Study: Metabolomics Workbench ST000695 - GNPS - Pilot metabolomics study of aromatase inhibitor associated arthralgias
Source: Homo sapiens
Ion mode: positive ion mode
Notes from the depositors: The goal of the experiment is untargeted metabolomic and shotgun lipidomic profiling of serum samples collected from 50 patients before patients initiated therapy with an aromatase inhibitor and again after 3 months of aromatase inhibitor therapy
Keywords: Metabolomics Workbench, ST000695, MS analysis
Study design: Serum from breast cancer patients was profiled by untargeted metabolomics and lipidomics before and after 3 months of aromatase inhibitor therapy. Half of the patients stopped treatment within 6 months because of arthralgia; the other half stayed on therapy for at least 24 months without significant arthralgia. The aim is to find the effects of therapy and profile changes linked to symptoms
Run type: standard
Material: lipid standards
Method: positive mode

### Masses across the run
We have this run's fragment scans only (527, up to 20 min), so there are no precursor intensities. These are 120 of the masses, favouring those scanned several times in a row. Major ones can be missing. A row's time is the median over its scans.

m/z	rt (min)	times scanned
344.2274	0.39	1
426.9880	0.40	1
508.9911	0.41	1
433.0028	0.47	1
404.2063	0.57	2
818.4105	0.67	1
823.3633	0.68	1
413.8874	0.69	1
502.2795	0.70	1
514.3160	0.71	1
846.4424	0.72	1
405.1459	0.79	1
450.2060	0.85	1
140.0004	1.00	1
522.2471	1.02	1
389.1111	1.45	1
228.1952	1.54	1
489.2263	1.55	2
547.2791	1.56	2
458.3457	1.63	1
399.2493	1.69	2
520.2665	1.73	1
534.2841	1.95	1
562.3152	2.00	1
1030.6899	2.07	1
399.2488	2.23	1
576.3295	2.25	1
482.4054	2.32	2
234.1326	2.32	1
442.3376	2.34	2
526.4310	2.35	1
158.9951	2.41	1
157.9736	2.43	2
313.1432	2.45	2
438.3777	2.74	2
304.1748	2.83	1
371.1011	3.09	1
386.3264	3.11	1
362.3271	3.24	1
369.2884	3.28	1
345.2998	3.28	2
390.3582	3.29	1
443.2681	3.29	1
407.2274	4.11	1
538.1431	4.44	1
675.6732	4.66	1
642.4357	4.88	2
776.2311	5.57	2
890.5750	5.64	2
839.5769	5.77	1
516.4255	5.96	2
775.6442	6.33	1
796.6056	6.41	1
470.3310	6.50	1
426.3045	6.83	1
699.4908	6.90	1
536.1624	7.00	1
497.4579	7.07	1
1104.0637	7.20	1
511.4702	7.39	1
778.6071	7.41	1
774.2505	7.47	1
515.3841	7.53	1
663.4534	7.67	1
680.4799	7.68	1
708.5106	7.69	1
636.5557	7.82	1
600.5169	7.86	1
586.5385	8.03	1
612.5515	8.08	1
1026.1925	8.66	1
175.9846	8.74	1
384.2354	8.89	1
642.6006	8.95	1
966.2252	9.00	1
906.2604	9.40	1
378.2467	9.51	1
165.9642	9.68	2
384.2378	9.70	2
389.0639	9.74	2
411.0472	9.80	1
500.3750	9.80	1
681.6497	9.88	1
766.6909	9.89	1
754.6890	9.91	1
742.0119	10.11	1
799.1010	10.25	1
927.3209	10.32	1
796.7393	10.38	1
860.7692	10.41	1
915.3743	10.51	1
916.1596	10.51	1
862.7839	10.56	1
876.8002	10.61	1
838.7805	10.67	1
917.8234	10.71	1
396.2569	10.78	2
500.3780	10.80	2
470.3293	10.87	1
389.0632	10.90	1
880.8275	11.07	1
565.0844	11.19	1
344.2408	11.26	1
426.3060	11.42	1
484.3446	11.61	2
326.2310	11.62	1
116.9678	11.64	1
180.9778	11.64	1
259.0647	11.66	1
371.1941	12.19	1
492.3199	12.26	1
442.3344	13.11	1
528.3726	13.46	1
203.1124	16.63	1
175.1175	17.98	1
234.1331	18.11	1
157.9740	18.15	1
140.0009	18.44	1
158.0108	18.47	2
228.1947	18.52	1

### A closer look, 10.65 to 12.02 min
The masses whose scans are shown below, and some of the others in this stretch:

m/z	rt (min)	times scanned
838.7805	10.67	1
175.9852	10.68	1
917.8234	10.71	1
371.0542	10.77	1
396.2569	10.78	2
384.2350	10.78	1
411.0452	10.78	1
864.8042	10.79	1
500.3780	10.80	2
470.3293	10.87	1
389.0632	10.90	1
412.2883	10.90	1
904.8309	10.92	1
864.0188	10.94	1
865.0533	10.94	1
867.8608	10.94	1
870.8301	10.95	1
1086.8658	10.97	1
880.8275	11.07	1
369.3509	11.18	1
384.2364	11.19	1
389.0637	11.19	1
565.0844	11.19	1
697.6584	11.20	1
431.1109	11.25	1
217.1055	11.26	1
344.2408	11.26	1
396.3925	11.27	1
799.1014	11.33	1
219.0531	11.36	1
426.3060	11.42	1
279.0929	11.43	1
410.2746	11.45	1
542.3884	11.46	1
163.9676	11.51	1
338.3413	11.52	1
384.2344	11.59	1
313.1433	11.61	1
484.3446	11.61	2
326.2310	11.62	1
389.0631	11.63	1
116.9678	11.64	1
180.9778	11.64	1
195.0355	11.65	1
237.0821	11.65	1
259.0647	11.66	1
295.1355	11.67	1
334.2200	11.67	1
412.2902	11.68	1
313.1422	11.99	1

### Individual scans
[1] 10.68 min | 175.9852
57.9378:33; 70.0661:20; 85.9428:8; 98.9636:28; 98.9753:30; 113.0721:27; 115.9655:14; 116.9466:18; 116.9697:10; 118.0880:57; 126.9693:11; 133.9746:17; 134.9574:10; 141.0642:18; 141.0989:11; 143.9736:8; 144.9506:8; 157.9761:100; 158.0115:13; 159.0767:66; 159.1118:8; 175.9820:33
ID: Likely inorganic or metal-containing ion.

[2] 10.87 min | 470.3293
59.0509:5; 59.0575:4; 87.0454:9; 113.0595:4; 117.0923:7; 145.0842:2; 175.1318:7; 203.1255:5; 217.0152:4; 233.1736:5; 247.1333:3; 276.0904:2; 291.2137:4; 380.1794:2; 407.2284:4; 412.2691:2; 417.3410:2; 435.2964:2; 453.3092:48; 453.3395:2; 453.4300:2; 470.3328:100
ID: Low-mass fragments fit 117.0923 C6H13O2+, 87.0454 C4H7O2+.

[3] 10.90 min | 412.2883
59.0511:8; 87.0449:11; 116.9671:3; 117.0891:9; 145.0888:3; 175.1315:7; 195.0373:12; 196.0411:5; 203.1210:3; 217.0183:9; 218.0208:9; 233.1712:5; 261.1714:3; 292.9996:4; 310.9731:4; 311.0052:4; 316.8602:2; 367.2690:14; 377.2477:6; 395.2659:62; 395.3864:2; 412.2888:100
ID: Precursor loses CH3NO to 367.2690. Low-mass fragments fit 87.0449 C4H7O2+.

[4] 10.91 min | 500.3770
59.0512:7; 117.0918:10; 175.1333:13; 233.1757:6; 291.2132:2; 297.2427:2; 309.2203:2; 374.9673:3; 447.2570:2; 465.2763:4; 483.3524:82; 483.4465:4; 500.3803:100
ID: [M+NH4]+ of C24H50O9; a weak lead is PPG (8), CC(O)COC(C)COC(C)COC(C)COC(C)COC(C)COC(C)COC(C)CO or something close to it. Class: Organooxygen compounds.
Chance of each structure for C24H50O9 [M+NH4]+: PPG (8), CC(O)COC(C)COC(C)COC(C)COC(C)COC(C)COC(C)COC(C)CO: 0.10; CC(O)COC(C)COC(C)COC(C)COCC(C)OCC(C)OCC(C)OCC(C)O: 0.07; OCCCOCCCOCCCOCCCOCCCOCCCOCCCOCCCO: 0.06; something else: 0.77
Assigned peaks: 117.0918 C6H13O2+; 175.1333 C9H19O3+; 233.1757 C12H25O4+; 483.3524 C24H51O9+ (NH3 lost); 500.3803 precursor

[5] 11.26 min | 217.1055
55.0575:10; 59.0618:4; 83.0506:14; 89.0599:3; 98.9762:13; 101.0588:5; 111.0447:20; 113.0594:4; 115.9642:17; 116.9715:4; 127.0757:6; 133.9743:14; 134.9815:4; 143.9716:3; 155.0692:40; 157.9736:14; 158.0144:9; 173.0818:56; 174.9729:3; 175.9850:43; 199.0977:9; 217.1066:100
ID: [M+H]+ of C10H16O5; probably Lactone G (AA-DEG), O=C1CCCCC(=O)OCCOCCO1 or a near isomer.

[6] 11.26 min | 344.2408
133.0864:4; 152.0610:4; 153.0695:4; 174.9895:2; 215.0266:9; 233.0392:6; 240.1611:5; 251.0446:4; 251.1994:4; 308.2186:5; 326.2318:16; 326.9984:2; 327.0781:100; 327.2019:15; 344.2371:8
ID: Best ion formula, uncertain: C18H34NO5+. This spectrum alone may not be enough to confirm it. Much of the strong signal is not assigned to this ion.

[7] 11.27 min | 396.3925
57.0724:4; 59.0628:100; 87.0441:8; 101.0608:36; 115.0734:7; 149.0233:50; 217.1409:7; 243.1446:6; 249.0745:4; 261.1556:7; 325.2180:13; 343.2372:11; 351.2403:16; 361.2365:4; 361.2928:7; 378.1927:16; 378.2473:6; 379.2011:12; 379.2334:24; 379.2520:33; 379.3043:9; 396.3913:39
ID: Low-mass fragments fit 101.0608 C5H9O2+, 87.0441 C4H7O2+.

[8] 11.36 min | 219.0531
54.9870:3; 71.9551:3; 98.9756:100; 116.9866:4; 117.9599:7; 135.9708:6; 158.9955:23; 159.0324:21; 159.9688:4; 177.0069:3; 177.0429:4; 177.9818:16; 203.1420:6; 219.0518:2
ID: Likely metal adduct ion.

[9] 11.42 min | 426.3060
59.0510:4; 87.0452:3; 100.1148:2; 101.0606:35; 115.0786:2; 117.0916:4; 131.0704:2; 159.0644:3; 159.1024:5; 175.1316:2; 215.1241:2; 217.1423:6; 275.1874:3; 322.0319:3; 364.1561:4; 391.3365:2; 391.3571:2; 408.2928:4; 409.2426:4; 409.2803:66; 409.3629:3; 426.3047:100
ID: Best ion formula, uncertain: C20H44NO8+.
Chance of each structure for C20H40O8 [M+NH4]+: CC(=O)OCC(C)OCC(C)OCC(C)OCC(C)OCC(C)OCC(C)O (in silico): 0.11; something else: 0.89
Assigned peaks: 101.0606 C5H9O2+; 117.0916 C6H13O2+; 159.0644 C7H11O4+; 159.1024 C8H15O3+; 217.1423 C11H21O4+; 408.2928 C20H42NO7+ (H2O lost); 409.2803 C20H41O8+ (NH3 lost); 426.3047 precursor

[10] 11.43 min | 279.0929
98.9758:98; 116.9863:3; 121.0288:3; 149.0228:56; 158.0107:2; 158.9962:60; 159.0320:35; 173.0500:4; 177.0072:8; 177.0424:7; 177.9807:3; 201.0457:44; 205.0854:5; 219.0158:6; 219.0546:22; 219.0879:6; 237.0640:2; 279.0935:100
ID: Composition C18H16OP+; not identified further. Much of the strong signal is not assigned to this ion.

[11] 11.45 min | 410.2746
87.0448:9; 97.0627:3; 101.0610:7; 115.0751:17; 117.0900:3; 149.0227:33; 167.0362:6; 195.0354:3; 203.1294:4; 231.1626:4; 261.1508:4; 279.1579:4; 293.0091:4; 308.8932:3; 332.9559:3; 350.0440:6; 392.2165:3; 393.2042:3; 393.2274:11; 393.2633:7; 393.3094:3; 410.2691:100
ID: Low-mass fragments fit 101.0610 C5H9O2+, 87.0448 C4H7O2+.

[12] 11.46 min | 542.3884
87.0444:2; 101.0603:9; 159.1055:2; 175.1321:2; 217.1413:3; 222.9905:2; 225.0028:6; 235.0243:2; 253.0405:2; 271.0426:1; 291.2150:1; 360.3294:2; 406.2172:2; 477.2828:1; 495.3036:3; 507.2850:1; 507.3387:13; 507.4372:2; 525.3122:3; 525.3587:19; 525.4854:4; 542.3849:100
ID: Low-mass fragments fit 87.0444 C4H7O2+.

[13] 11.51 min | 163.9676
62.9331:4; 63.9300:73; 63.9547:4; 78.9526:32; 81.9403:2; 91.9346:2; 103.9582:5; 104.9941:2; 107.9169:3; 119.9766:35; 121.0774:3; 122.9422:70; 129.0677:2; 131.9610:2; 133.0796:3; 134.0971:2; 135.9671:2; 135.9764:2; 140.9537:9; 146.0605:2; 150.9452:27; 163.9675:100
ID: Likely inorganic or metal-containing ion.

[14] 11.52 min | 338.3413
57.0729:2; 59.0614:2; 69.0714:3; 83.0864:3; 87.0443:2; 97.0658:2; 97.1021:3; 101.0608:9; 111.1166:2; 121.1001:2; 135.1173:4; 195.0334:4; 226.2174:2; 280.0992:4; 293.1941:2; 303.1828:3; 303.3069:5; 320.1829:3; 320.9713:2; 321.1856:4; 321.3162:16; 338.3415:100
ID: Probably FA 22:1 amide, C22H43NO, as [M+H]+.
Assigned peaks: 83.0864 C6H11+; 97.0658 C6H9O+; 97.1021 C7H13+; 111.1166 C8H15+; 121.1001 C9H13+; 135.1173 C10H15+; 226.2174 C14H28NO+; 303.3069 C22H39+ (H2O + NH3 lost); 321.3162 C22H41O+ (NH3 lost); 338.3415 precursor

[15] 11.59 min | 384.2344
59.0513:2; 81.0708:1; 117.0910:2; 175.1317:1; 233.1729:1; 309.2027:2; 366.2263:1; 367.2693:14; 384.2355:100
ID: Composition C18H35NNaO6+; not identified further. Another ion of the same compound would help confirm this.

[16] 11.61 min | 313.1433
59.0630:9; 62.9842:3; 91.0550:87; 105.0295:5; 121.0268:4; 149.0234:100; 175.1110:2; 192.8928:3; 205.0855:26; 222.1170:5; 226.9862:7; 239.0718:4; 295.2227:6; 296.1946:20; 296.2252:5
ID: Formula candidates: C19H21O4+ 0.81. The first would be C19H20O4 as [M+H]+. Under C19H21O4+: fragment formulas: 205.0855 C12H13O3+, 149.0234 C8H5O3+, 91.0550 C7H7+.

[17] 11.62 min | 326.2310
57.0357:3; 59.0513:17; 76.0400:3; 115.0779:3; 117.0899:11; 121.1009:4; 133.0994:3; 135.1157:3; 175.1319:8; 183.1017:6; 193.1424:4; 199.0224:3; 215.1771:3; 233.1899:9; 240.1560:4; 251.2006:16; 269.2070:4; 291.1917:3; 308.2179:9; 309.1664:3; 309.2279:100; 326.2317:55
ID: Best ion formula, uncertain: C18H32NO4+. A better scan would help confirm this.
Assigned peaks: 117.0899 C6H13O2+; 175.1319 C9H19O3+; 183.1017 C10H15O3+; 193.1424 C9H21O4+; 233.1899 C16H25O+ (C2H7NO3 lost); 251.2006 C16H27O2+ (C2H5NO2 lost); 326.2317 precursor

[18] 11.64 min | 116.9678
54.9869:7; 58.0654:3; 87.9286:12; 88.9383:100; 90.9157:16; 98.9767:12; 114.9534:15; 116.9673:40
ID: Likely inorganic or metal-containing ion.

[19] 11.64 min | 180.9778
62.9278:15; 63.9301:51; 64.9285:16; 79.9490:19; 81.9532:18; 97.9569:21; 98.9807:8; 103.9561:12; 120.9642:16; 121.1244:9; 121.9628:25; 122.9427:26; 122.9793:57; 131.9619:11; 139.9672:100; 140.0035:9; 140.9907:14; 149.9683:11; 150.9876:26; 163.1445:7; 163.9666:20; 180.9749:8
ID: Likely inorganic or metal-containing ion.

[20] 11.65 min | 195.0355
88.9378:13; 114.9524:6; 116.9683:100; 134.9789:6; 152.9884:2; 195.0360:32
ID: Likely inorganic or metal-containing ion.

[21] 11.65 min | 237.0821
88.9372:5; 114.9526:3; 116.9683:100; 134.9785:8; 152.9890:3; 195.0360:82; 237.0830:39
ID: Likely inorganic or metal-containing ion.

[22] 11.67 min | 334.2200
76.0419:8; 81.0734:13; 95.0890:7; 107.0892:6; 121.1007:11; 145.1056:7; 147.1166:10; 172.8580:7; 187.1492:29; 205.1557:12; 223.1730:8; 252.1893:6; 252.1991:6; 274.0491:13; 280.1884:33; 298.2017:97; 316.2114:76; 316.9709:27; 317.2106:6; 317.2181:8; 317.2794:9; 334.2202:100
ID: Precursor loses H2O to 316.2114, 3 H2O to 280.1884. Formula candidates: C16H32NO6+ 0.87. The first would be C16H31NO6 as [M+H]+. Under C16H32NO6+: fragment formulas: 316.2114 C16H30NO5+, 298.2017 C16H28NO4+, 187.1492 C14H19+, 147.1166 C11H15+, 121.1007 C9H13+.

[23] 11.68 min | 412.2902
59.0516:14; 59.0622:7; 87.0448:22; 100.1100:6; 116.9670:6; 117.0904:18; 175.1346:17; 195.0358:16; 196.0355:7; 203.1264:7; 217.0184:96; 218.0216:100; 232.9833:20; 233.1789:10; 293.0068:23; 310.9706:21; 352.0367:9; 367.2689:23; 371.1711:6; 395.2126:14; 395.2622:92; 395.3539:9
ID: Precursor loses CH3NO to 367.2689. Low-mass fragments fit 87.0448 C4H7O2+.

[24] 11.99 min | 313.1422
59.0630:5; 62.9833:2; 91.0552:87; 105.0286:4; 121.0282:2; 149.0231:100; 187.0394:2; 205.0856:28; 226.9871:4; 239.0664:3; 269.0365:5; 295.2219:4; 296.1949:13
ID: [M+H]+ of C19H20O4; probably Benzyl butyl phthalate, CCCCOC(=O)c1ccccc1C(=O)OCc1ccccc1 or a near isomer.
Chance of each structure for C19H20O4 [M+H]+: Benzyl butyl phthalate, CCCCOC(=O)c1ccccc1C(=O)OCc1ccccc1: 0.44; something else: 0.56
Assigned peaks: 91.0552 C7H7+; 149.0231 C8H5O3+; 205.0856 C12H13O3+

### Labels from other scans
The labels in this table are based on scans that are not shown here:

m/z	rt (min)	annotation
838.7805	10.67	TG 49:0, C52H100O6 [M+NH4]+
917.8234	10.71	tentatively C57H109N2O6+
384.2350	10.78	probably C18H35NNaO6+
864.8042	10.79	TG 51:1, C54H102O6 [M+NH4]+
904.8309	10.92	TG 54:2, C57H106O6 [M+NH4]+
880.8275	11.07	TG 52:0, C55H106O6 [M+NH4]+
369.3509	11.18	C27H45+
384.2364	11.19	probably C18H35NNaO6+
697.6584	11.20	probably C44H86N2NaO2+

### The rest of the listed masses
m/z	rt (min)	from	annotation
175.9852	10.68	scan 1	probably an inorganic or metal-containing ion
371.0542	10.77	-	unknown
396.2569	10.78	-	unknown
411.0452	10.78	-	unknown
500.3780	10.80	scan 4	tentatively PPG (8) or an isomer, C24H50O9 [M+NH4]+, usually a lab contaminant
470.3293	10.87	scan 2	unknown
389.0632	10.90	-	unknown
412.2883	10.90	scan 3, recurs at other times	unknown (perhaps background, or a peak's tail)
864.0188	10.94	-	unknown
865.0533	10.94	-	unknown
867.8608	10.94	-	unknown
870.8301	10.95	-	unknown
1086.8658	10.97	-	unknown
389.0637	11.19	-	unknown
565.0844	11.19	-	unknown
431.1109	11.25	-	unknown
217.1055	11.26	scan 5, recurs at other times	likely Lactone G (AA-DEG) or an isomer, C10H16O5 [M+H]+, usually a lab contaminant (perhaps background, or a peak's tail)
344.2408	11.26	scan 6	tentatively C18H34NO5+ (the spectrum may be mixed)
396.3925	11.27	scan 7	unknown
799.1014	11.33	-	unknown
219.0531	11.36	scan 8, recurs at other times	probably a metal adduct ion (perhaps background, or a peak's tail)
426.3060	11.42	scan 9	tentatively C20H44NO8+
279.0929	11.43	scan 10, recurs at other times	probably C18H16OP+ (the spectrum may be mixed) (perhaps background, or a peak's tail)
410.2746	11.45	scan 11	unknown
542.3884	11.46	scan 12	unknown
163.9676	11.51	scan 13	probably an inorganic or metal-containing ion
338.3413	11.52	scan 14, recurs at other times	likely FA 22:1 amide, C22H43NO [M+H]+, usually a lab contaminant (perhaps background, or a peak's tail)
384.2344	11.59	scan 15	probably C18H35NNaO6+
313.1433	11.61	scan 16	unknown
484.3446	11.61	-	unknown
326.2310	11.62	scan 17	tentatively C18H32NO4+
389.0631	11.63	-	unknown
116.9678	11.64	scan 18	probably an inorganic or metal-containing ion
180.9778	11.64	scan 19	probably an inorganic or metal-containing ion
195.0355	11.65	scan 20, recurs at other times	probably an inorganic or metal-containing ion (perhaps background, or a peak's tail)
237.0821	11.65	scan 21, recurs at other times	probably an inorganic or metal-containing ion (perhaps background, or a peak's tail)
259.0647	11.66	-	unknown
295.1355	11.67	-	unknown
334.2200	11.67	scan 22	unknown
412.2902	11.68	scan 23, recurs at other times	unknown (perhaps background, or a peak's tail)
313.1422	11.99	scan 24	likely Benzyl butyl phthalate or an isomer, C19H20O4 [M+H]+, usually a lab contaminant